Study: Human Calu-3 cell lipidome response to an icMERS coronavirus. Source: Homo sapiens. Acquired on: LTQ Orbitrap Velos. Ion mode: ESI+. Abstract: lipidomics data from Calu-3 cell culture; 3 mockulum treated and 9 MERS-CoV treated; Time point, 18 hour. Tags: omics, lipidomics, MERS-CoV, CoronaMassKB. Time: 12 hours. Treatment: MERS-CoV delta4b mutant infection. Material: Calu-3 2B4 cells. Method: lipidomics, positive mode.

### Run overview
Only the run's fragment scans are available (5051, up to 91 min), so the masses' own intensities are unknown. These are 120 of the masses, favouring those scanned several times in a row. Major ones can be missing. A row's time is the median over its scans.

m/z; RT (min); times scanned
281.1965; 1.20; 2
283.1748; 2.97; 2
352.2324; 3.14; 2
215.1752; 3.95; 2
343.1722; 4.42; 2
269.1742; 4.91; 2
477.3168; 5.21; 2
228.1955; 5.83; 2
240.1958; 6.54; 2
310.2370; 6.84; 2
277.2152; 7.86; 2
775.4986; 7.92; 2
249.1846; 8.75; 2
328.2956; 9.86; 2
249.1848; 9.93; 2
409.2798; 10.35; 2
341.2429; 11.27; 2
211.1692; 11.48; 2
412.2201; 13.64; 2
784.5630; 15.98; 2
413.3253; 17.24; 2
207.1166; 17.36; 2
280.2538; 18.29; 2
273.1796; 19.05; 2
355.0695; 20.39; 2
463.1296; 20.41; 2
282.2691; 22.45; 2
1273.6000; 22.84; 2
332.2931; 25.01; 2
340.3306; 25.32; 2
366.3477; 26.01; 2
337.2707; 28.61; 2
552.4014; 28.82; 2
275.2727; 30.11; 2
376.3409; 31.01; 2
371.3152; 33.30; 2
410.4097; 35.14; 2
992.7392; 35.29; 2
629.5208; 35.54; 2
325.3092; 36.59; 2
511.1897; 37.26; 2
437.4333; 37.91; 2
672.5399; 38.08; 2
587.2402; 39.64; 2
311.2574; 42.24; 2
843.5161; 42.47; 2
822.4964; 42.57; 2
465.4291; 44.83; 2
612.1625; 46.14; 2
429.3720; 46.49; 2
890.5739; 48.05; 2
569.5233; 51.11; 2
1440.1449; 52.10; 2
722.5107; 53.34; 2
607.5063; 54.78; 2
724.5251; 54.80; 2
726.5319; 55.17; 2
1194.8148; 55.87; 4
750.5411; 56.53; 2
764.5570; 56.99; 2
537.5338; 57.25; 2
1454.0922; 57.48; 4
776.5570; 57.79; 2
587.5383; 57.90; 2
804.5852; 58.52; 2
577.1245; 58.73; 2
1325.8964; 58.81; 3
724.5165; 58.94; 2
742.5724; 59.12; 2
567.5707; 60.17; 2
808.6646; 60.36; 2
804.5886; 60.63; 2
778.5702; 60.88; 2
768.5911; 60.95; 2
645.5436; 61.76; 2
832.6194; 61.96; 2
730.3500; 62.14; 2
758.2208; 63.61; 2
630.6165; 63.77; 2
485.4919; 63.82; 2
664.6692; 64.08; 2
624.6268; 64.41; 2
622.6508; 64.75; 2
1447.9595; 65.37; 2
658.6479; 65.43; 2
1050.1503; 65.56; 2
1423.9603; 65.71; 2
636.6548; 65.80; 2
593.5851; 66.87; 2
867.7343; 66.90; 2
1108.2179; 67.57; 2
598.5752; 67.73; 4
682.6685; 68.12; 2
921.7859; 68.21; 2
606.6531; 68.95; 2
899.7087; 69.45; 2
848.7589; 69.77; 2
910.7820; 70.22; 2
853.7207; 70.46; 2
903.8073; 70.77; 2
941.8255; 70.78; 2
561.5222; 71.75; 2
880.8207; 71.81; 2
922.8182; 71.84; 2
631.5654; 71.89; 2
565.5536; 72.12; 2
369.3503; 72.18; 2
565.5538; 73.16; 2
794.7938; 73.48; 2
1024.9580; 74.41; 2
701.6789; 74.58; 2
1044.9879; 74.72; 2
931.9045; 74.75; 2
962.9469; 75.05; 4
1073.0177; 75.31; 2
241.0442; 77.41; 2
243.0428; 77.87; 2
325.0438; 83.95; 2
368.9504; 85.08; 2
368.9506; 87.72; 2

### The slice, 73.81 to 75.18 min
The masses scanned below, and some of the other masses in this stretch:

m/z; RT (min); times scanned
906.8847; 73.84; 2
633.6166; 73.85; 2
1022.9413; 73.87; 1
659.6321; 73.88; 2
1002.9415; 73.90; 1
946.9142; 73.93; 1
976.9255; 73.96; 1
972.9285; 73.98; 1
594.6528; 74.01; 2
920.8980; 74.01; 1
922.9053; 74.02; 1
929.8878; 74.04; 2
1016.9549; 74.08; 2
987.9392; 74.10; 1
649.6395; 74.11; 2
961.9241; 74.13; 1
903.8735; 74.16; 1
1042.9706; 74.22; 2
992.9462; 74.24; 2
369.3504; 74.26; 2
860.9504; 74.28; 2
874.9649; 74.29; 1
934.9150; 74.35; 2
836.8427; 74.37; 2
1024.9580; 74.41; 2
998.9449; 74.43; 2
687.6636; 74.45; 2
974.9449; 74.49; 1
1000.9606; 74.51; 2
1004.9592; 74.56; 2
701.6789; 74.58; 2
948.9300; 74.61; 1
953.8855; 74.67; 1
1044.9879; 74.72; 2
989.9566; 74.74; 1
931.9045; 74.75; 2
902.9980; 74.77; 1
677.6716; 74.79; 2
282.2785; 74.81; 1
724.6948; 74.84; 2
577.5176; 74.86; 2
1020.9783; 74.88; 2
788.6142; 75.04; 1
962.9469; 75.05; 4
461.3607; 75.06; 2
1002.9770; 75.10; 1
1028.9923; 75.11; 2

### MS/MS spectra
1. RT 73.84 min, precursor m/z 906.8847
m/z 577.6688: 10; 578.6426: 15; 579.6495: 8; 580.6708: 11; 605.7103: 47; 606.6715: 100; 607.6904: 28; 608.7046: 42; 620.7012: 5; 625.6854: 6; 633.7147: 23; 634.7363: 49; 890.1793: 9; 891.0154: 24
Best ion formula, uncertain: C58H116NO5+. A better scan would help confirm this.

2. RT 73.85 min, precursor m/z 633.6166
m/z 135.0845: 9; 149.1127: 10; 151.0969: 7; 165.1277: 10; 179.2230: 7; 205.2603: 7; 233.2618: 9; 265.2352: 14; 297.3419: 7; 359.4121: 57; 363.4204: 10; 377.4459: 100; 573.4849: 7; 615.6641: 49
Low-mass fragments fit 165.1277 C11H17O+, 151.0969 C6H15O4+.

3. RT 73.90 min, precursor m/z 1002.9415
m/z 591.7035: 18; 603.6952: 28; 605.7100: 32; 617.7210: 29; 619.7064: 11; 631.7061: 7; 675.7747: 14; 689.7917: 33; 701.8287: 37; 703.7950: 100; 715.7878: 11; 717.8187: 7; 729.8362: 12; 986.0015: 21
Best ion formula, uncertain: C64H124NO6+.

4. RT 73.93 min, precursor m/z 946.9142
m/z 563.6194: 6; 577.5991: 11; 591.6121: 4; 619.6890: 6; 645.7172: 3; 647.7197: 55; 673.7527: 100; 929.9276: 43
Best ion formula, uncertain: C61H120NO5+. A better scan would help confirm this.

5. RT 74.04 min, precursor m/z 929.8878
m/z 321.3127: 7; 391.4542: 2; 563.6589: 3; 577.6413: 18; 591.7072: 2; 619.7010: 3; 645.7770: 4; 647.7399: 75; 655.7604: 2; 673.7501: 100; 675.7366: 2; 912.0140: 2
Best ion formula, uncertain: C61H117O5+. Another ion of the same compound would help confirm this. Much of the strong signal is not assigned to this ion.

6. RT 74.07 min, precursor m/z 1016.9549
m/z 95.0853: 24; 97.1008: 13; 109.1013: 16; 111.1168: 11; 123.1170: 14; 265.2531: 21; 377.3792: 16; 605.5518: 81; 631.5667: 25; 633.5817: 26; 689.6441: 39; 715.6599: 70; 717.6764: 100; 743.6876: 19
Peaks explained: 717.6764 C47H89O4+, 715.6599 C47H87O4+, 689.6441 C45H85O4+, 633.5817 C41H77O4+, 631.5667 C41H75O4+, 605.5518 C39H73O4+. [M+NH4]+ of TG 62:2, C65H122O6 (rule-based lipid annotation). Only the total of carbons and double bonds is known.

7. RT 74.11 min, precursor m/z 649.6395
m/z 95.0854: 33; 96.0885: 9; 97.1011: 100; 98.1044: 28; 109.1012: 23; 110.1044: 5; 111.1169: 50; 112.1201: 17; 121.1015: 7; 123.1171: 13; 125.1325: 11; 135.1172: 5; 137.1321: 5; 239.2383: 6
Candidate ion formulas, none certain: C45H81N2+ 0.13. Low-mass fragments fit 123.1171 C9H15+, 111.1169 C8H15+, 109.1012 C8H13+, 97.1011 C7H13+, 95.0854 C7H11+.

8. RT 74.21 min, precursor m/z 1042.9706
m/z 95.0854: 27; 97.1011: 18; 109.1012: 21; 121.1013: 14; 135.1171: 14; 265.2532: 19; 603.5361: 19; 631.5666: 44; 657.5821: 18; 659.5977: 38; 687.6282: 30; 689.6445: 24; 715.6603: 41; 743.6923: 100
Fragment formulas: 743.6923 C49H91O4+, 715.6603 C47H87O4+, 687.6282 C45H83O4+, 659.5977 C43H79O4+, 631.5666 C41H75O4+, 95.0854 C7H11+. Best ion formula, uncertain: C67H128NO6+.

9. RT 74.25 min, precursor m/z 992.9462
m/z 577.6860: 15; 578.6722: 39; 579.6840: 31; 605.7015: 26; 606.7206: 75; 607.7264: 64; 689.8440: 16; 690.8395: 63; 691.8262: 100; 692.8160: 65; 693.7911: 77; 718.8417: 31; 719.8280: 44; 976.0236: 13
Best ion formula, uncertain: C63H124NO6+. What was isolated is the M+2 isotope of that ion.

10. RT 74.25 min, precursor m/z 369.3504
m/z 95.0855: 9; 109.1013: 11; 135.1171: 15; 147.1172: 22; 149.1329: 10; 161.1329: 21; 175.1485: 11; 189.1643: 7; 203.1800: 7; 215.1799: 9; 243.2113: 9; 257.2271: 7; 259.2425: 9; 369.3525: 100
Ion formula C27H45+; adduct and structure open. Class: Steroids and steroid derivatives.

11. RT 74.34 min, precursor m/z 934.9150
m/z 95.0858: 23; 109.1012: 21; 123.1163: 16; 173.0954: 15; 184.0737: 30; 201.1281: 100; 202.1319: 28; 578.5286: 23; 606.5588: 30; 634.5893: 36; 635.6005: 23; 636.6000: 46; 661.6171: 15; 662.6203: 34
Fragment formulas: 635.6005 C41H79O4+, 201.1281 C14H17O+, 109.1012 C8H13+, 95.0858 C7H11+. Best ion formula, uncertain: C60H120NO5+.

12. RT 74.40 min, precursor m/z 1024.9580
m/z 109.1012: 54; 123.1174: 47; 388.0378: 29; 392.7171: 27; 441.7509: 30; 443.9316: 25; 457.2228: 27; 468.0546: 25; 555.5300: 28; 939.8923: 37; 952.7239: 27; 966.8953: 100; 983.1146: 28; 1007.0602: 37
Best ion formula, uncertain: C67H126NO5+. A better scan would help confirm this.

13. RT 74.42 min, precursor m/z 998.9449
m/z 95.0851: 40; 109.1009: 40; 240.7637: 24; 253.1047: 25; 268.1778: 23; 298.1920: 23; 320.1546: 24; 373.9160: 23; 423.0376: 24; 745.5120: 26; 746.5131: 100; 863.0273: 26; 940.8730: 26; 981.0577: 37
Assigned product ions: 109.1009 C8H13+, 95.0851 C7H11+. Best ion formula, uncertain: C65H124NO5+.

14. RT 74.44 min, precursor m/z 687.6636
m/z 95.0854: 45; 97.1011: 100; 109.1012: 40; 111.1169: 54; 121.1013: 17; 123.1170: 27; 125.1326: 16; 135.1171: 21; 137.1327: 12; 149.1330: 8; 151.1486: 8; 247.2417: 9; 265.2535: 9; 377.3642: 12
Candidate ion formulas, none certain: C46H87O3+ 0.83. If right, neutral C46H86O3, [M+H]+. Under C46H87O3+: fragments: 135.1171 C10H15+, 123.1170 C9H15+, 111.1169 C8H15+, 109.1012 C8H13+, 97.1011 C7H13+, 95.0854 C7H11+.

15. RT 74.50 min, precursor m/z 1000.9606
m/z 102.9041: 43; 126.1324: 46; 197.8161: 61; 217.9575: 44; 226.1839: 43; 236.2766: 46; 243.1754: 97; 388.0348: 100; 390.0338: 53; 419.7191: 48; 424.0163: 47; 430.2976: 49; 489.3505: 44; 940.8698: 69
Best ion formula, uncertain: C65H126NO5+. A better scan would help confirm this.

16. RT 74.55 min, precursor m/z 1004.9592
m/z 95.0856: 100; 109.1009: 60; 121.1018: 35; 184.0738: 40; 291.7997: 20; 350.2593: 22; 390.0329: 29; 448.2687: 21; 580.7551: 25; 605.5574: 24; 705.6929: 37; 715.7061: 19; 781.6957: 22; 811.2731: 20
Low-mass fragments fit 121.1018 C9H13+, 109.1009 C8H13+, 95.0856 C7H11+.

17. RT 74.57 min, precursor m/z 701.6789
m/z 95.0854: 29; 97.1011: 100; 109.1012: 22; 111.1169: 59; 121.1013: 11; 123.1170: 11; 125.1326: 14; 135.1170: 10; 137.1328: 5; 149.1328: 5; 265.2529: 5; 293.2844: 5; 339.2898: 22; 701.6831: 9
Candidate ion formulas, none certain: C47H89O3+ 0.89. If right, neutral C47H88O3, [M+H]+. Under C47H89O3+: assigned ions: 111.1169 C8H15+, 109.1012 C8H13+, 97.1011 C7H13+, 95.0854 C7H11+.

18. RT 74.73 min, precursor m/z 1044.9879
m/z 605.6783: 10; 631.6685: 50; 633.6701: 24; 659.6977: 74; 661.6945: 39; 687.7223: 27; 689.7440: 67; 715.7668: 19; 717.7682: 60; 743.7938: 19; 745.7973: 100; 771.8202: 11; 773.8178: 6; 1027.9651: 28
Best ion formula, uncertain: C67H130NO6+.

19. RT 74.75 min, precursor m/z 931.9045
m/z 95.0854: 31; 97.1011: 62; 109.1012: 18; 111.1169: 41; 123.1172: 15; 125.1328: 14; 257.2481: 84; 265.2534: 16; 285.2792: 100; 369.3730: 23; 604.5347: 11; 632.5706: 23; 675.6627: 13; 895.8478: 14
Best ion formula, uncertain: C61H119O5+.

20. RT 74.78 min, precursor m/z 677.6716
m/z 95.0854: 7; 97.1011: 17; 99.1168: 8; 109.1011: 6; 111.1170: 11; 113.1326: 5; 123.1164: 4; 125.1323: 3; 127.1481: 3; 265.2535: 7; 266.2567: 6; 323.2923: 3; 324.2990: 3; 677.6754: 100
Candidate ion formulas, none certain: C47H85N2+ 0.11. Low-mass fragments fit 111.1170 C8H15+, 109.1011 C8H13+, 99.1168 C7H15+, 97.1011 C7H13+, 95.0854 C7H11+.

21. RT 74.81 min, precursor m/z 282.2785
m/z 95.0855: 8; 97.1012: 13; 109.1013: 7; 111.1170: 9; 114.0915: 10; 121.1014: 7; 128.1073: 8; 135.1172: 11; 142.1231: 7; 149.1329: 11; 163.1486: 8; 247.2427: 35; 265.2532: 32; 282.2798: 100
C18H35NO, seen as [M+H]+: FA 18:1 amide. (fatty acid amide)

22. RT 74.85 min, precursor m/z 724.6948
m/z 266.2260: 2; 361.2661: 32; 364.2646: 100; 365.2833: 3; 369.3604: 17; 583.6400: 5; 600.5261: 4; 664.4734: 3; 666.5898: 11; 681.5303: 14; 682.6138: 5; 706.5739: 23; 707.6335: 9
Best ion formula, uncertain: C49H90NO2+.

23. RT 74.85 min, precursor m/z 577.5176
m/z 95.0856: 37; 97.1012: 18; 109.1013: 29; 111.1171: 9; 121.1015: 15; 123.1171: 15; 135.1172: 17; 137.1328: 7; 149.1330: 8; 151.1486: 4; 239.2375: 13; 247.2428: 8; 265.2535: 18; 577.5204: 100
Ion formula C37H69O4+; adduct and structure open. Class: Glycerolipids.

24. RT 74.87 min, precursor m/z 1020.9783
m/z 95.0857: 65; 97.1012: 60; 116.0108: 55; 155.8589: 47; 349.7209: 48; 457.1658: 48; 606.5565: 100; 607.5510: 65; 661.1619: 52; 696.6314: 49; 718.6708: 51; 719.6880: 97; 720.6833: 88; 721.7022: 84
Ion formula C65H128NO6+; adduct and structure open. What was isolated is the M+2 isotope of that ion.

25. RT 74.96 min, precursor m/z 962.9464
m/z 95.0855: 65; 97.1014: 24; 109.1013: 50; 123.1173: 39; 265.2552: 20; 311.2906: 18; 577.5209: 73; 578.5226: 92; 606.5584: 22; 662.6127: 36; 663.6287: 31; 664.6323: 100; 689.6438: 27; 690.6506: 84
Best ion formula, uncertain: C62H124NO5+. A better scan would help confirm this.

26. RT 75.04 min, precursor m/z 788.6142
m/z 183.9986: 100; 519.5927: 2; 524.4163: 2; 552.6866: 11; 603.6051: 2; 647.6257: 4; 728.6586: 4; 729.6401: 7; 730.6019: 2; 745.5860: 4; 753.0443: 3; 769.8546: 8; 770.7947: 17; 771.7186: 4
Best ion formula, uncertain: C44H87NO8P+. A better scan would help confirm this.

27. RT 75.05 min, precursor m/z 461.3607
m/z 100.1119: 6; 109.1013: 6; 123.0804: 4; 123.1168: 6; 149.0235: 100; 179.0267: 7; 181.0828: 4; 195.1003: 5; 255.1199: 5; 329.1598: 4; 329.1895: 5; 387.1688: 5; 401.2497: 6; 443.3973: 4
C29H49O4+; most likely C29H48O4 as [M+H]+. No structure assigned. Class: Benzene and substituted derivatives. A better scan would help confirm this.
Ranked candidates for C29H48O4 [M+H]+: 1-O-decyl 2-O-undecyl benzene-1,2-dicarboxylate, CCCCCCCCCCCOC(=O)c1ccccc1C(=O)OCCCCCCCCCC (0.09); 2-henicosoxycarbonylbenzoic acid, CCCCCCCCCCCCCCCCCCCCCOC(=O)c1ccccc1C(=O)O (0.05); something else (0.86)

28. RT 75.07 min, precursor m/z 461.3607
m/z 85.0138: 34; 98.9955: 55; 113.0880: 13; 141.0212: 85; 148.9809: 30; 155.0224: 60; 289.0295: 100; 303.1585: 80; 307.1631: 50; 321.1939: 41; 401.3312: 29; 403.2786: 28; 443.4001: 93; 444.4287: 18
Best ion formula, uncertain: C29H49O4+. A better scan would help confirm this. Much of the strong signal is not assigned to this ion.

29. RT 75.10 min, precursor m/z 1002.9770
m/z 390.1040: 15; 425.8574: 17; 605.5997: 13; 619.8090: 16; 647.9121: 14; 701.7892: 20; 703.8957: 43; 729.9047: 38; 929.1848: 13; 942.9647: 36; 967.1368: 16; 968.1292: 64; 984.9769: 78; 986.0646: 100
Best ion formula, uncertain: C65H128NO5+.

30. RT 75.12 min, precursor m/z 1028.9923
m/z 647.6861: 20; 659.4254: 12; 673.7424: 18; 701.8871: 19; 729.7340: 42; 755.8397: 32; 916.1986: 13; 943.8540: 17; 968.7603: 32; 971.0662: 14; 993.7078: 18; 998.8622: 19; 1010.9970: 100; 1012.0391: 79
Best ion formula, uncertain: C67H130NO5+.

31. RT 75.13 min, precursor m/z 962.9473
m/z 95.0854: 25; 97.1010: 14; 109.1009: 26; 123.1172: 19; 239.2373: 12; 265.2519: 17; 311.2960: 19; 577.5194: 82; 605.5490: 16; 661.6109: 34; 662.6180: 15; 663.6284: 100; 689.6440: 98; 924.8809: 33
Best ion formula, uncertain: C62H124NO5+. A better scan would help confirm this.

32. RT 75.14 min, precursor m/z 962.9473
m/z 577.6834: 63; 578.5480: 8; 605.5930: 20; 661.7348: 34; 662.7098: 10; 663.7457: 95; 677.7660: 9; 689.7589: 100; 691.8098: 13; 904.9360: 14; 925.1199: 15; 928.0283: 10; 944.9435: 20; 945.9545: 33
Best ion formula, uncertain: C62H124NO5+. A better scan would help confirm this.

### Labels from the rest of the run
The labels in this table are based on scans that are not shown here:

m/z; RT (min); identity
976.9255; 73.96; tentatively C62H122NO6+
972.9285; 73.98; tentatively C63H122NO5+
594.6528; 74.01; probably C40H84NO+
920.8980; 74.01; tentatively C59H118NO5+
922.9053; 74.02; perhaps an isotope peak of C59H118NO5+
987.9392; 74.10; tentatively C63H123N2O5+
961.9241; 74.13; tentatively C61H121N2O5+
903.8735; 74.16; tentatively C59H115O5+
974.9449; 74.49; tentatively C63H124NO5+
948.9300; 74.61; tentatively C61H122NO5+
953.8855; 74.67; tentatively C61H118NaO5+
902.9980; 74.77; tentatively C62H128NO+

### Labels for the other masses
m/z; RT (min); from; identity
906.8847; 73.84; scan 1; tentatively C58H116NO5+
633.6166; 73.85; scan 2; unknown
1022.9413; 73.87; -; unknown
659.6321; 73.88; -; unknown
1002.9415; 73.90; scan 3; tentatively C64H124NO6+
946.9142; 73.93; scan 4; tentatively C61H120NO5+
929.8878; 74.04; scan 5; tentatively C61H117O5+ (the spectrum may be mixed)
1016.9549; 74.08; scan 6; TG 62:2, C65H122O6 [M+NH4]+
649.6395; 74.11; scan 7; unknown
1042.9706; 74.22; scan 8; tentatively C67H128NO6+
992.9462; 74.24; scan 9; perhaps an isotope peak of C63H124NO6+
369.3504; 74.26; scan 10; C27H45+
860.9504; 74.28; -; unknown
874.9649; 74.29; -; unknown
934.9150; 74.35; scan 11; tentatively C60H120NO5+
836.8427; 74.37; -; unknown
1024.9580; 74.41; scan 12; tentatively C67H126NO5+
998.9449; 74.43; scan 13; tentatively C65H124NO5+
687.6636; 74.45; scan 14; unknown
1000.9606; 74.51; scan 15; tentatively C65H126NO5+
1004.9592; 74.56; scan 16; unknown
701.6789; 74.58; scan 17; unknown
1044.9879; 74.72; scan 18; tentatively C67H130NO6+
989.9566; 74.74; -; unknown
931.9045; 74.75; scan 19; tentatively C61H119O5+
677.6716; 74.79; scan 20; unknown
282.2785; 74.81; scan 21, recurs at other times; putatively FA 18:1 amide, C18H35NO [M+H]+, usually a lab contaminant (perhaps background, or a peak's tail)
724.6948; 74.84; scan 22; tentatively C49H90NO2+
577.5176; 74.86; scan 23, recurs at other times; C37H69O4+ (perhaps background, or a peak's tail)
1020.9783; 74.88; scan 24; perhaps an isotope peak of C65H128NO6+
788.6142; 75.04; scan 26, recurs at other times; tentatively C44H87NO8P+ (perhaps background, or a peak's tail)
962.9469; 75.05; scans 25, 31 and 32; tentatively C62H124NO5+
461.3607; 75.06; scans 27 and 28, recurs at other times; probably C29H48O4 [M+H]+ (perhaps background, or a peak's tail)
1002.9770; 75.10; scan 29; tentatively C65H128NO5+
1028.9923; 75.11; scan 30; tentatively C67H130NO5+